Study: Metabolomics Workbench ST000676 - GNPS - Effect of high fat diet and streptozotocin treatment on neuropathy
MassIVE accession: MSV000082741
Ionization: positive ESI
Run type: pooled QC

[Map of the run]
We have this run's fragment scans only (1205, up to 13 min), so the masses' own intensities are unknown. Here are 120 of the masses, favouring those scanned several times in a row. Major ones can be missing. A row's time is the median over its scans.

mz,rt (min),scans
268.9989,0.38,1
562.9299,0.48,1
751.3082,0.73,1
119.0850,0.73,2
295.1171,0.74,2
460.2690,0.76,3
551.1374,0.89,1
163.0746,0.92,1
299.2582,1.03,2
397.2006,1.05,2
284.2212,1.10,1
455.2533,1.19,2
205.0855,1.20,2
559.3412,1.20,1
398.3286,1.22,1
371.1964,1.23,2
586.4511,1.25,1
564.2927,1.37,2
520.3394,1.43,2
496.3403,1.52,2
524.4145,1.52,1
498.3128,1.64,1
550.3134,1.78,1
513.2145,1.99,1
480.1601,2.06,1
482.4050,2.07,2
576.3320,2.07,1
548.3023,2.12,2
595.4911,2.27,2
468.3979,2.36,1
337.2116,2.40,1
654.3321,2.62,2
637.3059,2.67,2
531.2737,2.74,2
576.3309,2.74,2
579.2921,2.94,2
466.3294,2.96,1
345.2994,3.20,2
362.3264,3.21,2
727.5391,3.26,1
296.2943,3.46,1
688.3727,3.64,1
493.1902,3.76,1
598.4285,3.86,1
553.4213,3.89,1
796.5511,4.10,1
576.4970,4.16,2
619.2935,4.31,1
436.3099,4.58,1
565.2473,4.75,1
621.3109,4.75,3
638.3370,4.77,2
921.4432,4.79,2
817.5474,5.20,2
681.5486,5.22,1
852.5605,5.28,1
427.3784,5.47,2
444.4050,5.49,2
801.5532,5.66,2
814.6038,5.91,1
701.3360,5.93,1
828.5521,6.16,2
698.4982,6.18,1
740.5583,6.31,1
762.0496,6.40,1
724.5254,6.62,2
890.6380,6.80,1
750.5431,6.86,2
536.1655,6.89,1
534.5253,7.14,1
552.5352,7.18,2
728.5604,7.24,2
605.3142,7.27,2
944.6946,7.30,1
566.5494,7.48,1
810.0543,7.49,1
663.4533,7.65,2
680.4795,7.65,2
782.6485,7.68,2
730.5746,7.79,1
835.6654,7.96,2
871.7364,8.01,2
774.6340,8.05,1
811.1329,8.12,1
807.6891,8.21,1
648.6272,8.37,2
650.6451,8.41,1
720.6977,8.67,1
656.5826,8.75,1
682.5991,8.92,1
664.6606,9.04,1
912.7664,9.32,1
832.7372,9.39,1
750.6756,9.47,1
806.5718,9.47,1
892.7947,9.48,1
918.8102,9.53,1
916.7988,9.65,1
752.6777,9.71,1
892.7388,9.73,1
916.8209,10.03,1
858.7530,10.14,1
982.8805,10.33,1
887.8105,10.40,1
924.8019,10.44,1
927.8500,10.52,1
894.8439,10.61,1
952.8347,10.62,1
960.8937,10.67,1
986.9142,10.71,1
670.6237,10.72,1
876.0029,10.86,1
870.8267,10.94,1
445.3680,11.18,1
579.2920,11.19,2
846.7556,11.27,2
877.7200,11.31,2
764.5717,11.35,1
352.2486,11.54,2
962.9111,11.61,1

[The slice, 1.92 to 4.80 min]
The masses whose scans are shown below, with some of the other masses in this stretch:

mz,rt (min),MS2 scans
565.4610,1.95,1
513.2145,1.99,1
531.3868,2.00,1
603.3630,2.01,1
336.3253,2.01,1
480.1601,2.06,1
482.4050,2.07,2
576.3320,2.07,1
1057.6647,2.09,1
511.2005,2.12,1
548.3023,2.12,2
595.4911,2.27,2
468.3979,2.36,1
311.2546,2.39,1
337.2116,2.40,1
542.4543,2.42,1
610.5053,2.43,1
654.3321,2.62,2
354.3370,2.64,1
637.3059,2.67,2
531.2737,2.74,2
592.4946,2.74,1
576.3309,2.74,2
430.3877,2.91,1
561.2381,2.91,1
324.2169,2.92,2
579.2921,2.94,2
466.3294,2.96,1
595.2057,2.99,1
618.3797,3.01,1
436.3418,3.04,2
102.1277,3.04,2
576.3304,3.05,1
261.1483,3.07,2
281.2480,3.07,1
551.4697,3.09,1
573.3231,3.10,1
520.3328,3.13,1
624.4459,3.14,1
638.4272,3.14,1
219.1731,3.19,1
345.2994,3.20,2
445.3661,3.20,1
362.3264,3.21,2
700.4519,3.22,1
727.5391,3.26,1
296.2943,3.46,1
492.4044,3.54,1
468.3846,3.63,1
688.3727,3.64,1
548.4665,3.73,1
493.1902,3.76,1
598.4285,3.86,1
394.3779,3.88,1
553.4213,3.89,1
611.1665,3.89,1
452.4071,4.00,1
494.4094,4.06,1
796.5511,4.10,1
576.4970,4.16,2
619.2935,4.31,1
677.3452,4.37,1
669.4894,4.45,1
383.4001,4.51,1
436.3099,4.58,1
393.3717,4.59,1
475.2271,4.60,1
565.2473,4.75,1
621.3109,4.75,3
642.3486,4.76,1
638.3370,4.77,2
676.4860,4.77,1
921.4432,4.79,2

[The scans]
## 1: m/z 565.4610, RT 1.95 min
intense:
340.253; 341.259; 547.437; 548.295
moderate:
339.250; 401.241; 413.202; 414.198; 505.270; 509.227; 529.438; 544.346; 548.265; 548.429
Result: Losses from the precursor: 2 H2O to 529.438.

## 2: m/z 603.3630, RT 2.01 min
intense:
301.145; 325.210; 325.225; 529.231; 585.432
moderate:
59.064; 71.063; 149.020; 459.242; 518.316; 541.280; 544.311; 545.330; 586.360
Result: No annotation.

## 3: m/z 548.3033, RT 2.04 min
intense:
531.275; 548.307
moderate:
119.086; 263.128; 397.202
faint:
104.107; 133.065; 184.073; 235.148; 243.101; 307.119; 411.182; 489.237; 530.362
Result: Losses from the precursor: NH3 to 531.275. Fragments with one fitting formula: 119.086 C9H11+. Candidate ion formulas, none certain: C30H46NO6S+ 0.25.

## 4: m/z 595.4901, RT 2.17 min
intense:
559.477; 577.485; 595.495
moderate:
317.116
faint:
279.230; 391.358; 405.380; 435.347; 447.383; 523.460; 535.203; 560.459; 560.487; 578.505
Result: Best ion formula, uncertain: C36H67O6+. A better scan would help confirm this.

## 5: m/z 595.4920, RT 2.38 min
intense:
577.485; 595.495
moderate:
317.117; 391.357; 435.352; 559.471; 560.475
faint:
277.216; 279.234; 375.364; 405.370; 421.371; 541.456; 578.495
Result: C36H67O6+; most likely C36H66O6 as [M+H]+. No structure assigned.
Fragment ions: 277.216: C18H29O2+; 391.357: C26H47O2+; 405.370: C27H49O2+; 559.471: C36H63O4+ (2 H2O lost); 577.485: C36H65O5+ (H2O lost); 595.495: C36H67O6+ precursor

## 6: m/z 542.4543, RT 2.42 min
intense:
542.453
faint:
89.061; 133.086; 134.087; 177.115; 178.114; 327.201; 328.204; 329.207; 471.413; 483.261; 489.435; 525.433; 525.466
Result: Best ion formula, uncertain: C28H62NO8+. What was isolated is the M+2 isotope of that ion.

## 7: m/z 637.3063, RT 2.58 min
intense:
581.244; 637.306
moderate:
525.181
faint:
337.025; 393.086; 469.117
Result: Best ion formula, uncertain: C33H51O8P2+. Another ion of the same compound would help confirm this.
Fragment ions: 393.086: C15H23O8P2+; 469.117: C21H27O8P2+; 525.181: C25H35O8P2+; 581.244: C29H43O8P2+ (C4H8 lost); 637.306: C33H51O8P2+ precursor

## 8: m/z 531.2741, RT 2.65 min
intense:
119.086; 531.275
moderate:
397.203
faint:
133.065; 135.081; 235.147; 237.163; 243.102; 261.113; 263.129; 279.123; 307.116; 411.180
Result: Best ion formula, uncertain: C33H39O6+. Another ion of the same compound would help confirm this.
Fragment ions: 119.086: C9H11+; 133.065: C9H9O+; 235.147: C18H19+; 243.102: C15H15O3+; 307.116: C16H19O6+; 411.180: C24H27O6+; 531.275: C33H39O6+ precursor

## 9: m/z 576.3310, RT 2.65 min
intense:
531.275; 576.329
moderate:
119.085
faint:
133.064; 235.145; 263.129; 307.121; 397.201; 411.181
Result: Losses from the precursor: C2H7N to 531.275. Fragments with one fitting formula: 119.085 C9H11+. Candidate ion formulas, none certain: C35H46NO6+ 0.45.

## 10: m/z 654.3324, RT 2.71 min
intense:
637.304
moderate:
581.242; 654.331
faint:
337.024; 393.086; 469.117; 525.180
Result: [M+NH4]+ of C33H50O8P2; best candidate, uncertain: CC(C)(C)c1ccc(OP2(=O)OCC3(CO2)COP(=O)(Oc2ccc(C(C)(C)C)cc2C(C)(C)C)OC3)c(C(C)(C)C)c1.
Structure candidates for C33H50O8P2 [M+NH4]+, most likely first: CC(C)(C)c1ccc(OP2(=O)OCC3(CO2)COP(=O)(Oc2ccc(C(C)(C)C)cc2C(C)(C)C)OC3)c(C(C)(C)C)c1: 0.63; other: 0.37
Fragment ions: 525.180: C25H35O8P2+; 581.242: C29H43O8P2+ (C4H11N lost); 637.304: C33H51O8P2+ (NH3 lost); 654.331: C33H54NO8P2+ precursor

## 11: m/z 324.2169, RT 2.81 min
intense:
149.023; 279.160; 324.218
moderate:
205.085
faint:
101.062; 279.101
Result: The ion is C18H30NO4+. A better scan would help confirm this.
Fragment ions: 149.023: C8H5O3+; 279.160: C16H23O4+ (C2H7N lost); 324.218: C18H30NO4+ precursor

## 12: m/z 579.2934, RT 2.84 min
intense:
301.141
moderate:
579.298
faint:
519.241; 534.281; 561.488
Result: Best ion formula, uncertain: C32H44NaO8+.
Fragment ions: 301.141: C16H22NaO4+; 579.298: C32H44NaO8+ precursor

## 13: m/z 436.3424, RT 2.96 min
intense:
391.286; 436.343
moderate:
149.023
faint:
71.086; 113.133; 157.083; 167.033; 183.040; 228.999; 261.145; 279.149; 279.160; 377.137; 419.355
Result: [M+NH4]+ of C26H42O4; a weak lead is Diisononyl phthalate, CC(C)CCCCCCOC(=O)c1ccccc1C(=O)OCCCCCCC(C)C or something close to it. A better scan would help confirm this.
Structure candidates for C26H42O4 [M+NH4]+, most likely first: Diisononyl phthalate, CC(C)CCCCCCOC(=O)c1ccccc1C(=O)OCCCCCCC(C)C: 0.20; 2-octadecoxycarbonylbenzoic acid, CCCCCCCCCCCCCCCCCCOC(=O)c1ccccc1C(=O)O: 0.04; Dinonyl phthalate, CCCCCCCCCOC(=O)c1ccccc1C(=O)OCCCCCCCCC: 0.03; 2-(11-methylheptadecoxycarbonyl)benzoic acid, CCCCCCC(C)CCCCCCCCCCOC(=O)c1ccccc1C(=O)O: 0.03; Octyl decyl phthalate, CCCCCCCCCCOC(=O)c1ccccc1C(=O)OCCCCCCCC: 0.03; other: 0.67
Fragment ions: 149.023: C8H5O3+; 167.033: C8H7O4+; 391.286: C24H39O4+ (C2H7N lost); 436.343: C26H46NO4+ precursor

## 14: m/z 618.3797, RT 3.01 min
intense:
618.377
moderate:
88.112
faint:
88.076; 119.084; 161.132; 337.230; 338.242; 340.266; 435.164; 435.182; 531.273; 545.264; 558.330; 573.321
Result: Losses from the precursor: C2H7N to 573.321. Fragments with one fitting formula: 88.112 C5H14N+, 88.076 C4H10NO+.

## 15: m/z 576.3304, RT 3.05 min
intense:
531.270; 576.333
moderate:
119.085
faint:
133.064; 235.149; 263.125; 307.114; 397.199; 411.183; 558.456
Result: Losses from the precursor: C2H7N to 531.270. Fragments with one fitting formula: 119.085 C9H11+.

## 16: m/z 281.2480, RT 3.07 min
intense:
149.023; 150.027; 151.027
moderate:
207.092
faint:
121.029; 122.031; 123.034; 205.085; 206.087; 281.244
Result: Best ion formula, uncertain: C18H33O2+. Another ion of the same compound would help confirm this. Much of the strong signal is not assigned to this ion.

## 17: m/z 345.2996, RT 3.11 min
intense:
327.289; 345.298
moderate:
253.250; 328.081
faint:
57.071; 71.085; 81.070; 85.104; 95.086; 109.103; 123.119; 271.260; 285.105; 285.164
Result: Tentatively the lipid MG 17:0 (C20H40O4, [M+H]+). A better scan would help confirm this.
Fragment ions: 95.086: C7H11+; 327.289: C20H39O3+ (H2O lost); 345.298: C20H41O4+ precursor

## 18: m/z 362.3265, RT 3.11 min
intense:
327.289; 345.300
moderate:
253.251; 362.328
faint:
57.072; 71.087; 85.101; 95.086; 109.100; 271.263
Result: Elutes with scan 17, and together they fit one molecule, C20H40O4, as [M+H]+ there and [M+NH4]+ here. Likely the lipid MG 17:0 (C20H40O4, [M+NH4]+).
Fragment ions: 253.251: C17H33O+; 271.263: C17H35O2+ (C3H9NO2 lost); 327.289: C20H39O3+ (H2O + NH3 lost); 345.300: C20H41O4+ (NH3 lost); 362.328: C20H44NO4+ precursor

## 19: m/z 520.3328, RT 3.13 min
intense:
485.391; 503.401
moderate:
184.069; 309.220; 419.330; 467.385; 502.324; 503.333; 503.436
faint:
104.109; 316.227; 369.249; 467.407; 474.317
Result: Not annotated.

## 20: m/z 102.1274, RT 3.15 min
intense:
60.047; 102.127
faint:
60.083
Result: Best ion formula, uncertain: C6H16N+.

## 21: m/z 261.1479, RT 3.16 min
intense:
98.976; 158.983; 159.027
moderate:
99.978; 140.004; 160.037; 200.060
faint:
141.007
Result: Best ion formula, uncertain: C16H21O3+. May be an in-source fragment.

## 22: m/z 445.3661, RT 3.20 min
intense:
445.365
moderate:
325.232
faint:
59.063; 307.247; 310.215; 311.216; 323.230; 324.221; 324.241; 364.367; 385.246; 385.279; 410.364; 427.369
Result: Best ion formula, uncertain: C27H50NaO3+. Another ion of the same compound would help confirm this.

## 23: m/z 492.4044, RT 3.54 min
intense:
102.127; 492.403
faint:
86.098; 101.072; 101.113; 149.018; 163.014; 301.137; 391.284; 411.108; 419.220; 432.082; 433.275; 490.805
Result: Best ion formula, uncertain: C30H54NO4+. A better scan would help confirm this.

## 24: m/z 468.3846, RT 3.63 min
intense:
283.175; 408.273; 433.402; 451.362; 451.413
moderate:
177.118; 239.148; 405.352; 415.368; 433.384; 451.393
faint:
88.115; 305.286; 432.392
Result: No annotation.

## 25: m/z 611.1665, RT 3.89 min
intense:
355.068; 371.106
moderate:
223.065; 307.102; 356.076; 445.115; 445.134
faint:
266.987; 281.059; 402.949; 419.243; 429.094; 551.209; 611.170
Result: Likely siloxane background ion. A better scan would help confirm this.

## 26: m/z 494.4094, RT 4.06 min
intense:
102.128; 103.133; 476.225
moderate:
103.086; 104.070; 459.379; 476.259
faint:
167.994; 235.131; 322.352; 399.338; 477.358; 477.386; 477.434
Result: Fragments with one fitting formula: 104.070 C4H10NO2+, 103.086 C4H11N2O+, 102.128 C6H16N+.

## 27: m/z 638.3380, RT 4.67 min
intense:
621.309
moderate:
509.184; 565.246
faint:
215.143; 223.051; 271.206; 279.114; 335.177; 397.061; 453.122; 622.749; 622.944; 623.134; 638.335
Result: Best ion formula, uncertain: C33H54NO7P2+.
Structure candidates for C33H50O7P2 [M+NH4]+, most likely first: CC(C)(C)c1ccc(OP2OCC3(CO2)COP(=O)(Oc2ccc(C(C)(C)C)cc2C(C)(C)C)OC3)c(C(C)(C)C)c1: 0.39; other: 0.61
Fragment ions: 215.143: C15H19O+; 223.051: C11H12O3P+; 271.206: C19H27O+; 279.114: C15H20O3P+; 453.122: C21H27O7P2+; 509.184: C25H35O7P2+; 565.246: C29H43O7P2+ (C4H11N lost); 621.309: C33H51O7P2+ (NH3 lost); 638.335: C33H54NO7P2+ precursor

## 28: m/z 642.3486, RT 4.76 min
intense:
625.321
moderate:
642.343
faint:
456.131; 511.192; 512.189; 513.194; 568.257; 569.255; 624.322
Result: Losses from the precursor: NH3 to 625.321. Candidate ion formulas, none certain: C32H52NO12+ 0.64. The first would be C32H48O12 as [M+NH4]+. If C32H52NO12+: peaks explained: 625.321 C32H49O12+, 569.255 C28H41O12+, 513.194 C24H33O12+.

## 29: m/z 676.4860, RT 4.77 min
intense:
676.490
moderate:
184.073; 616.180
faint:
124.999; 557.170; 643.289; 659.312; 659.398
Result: The ion is C36H71NO8P+.

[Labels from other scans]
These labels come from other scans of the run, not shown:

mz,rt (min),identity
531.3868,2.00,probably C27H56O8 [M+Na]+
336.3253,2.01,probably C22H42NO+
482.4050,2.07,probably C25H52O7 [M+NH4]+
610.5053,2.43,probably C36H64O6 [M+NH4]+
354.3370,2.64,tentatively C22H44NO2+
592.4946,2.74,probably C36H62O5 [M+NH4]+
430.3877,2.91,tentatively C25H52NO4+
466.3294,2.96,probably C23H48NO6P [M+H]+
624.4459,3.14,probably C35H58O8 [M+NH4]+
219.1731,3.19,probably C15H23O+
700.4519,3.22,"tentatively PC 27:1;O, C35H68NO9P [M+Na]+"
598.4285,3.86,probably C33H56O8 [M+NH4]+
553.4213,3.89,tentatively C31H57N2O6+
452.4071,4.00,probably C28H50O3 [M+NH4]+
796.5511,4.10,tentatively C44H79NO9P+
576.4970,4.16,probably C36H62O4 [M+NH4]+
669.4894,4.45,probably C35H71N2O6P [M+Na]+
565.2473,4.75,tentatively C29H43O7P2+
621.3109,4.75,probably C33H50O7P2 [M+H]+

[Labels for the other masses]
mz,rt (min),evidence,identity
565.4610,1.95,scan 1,unassigned
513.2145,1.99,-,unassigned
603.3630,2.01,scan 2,unassigned
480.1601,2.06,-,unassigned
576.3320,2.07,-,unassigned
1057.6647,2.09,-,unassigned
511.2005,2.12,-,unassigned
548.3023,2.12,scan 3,unassigned
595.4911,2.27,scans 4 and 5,probably C36H66O6 [M+H]+
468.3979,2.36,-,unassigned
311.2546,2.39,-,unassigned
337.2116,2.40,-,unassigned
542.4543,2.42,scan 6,perhaps an isotope peak of C28H62NO8+
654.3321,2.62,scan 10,"tentatively CC(C)(C)c1ccc(OP2(=O)OCC3(CO2)COP(=O)(Oc2ccc(C(C)(C)C)cc2C(C)(C)C)OC3)c(C(C)(C)C)c1, C33H50O8P2 [M+NH4]+, usually a lab contaminant"
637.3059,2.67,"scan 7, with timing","probably [M+H]+ of the molecule that gives 654.3321 (C33H50O8P2), usually a lab contaminant"
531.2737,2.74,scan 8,tentatively C33H39O6+
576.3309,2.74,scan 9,unassigned
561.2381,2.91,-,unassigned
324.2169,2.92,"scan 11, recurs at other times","probably C18H30NO4+ (perhaps background, or a peak's tail)"
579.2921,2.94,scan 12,tentatively C32H44NaO8+
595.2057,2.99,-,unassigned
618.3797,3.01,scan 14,unassigned
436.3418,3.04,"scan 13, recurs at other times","tentatively Diisononyl phthalate or an isomer, C26H42O4 [M+NH4]+, usually a lab contaminant (perhaps background, or a peak's tail)"
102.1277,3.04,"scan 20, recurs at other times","tentatively C6H16N+ (perhaps background, or a peak's tail)"
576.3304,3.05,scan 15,unassigned
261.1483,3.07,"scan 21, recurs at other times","tentatively C16H21O3+ (perhaps background, or a peak's tail)"
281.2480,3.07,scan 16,tentatively C18H33O2+ (the spectrum may be mixed)
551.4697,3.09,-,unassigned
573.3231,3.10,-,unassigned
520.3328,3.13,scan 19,unassigned
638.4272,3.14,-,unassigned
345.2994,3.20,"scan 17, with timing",probably [M+H]+ of the molecule that gives 362.3264 (likely MG 17:0)
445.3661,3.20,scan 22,tentatively C27H50NaO3+
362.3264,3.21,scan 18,"likely MG 17:0, C20H40O4 [M+NH4]+"
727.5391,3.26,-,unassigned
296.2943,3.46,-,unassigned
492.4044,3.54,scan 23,tentatively C30H54NO4+
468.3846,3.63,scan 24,unassigned
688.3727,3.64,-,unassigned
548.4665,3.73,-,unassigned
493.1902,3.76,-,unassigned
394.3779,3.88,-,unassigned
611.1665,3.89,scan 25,probably a siloxane background ion
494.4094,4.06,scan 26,unassigned
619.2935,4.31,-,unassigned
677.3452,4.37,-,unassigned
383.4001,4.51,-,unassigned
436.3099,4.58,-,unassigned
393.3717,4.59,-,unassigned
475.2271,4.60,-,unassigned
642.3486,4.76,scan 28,unassigned
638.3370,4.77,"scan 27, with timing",probably [M+NH4]+ of the molecule that gives 621.3109 (C33H50O7P2)
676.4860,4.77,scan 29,probably C36H71NO8P+
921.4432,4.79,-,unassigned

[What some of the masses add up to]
- At 2.62 min, 2 masses probably come from one molecule, tentatively CC(C)(C)c1ccc(OP2(=O)OCC3(CO2)COP(=O)(Oc2ccc(C(C)(C)C)cc2C(C)(C)C)OC3)c(C(C)(C)C)c1 (C33H50O8P2), usually a lab contaminant: 654.3321 [M+NH4]+ and 637.3059 [M+H]+.
- At 3.21 min, 2 masses probably come from one molecule, likely MG 17:0 (C20H40O4): 362.3264 [M+NH4]+ and 345.2994 [M+H]+.
- At 4.75 min, 2 masses probably come from one molecule, C33H50O7P2: 621.3109 [M+H]+ and 638.3370 [M+NH4]+.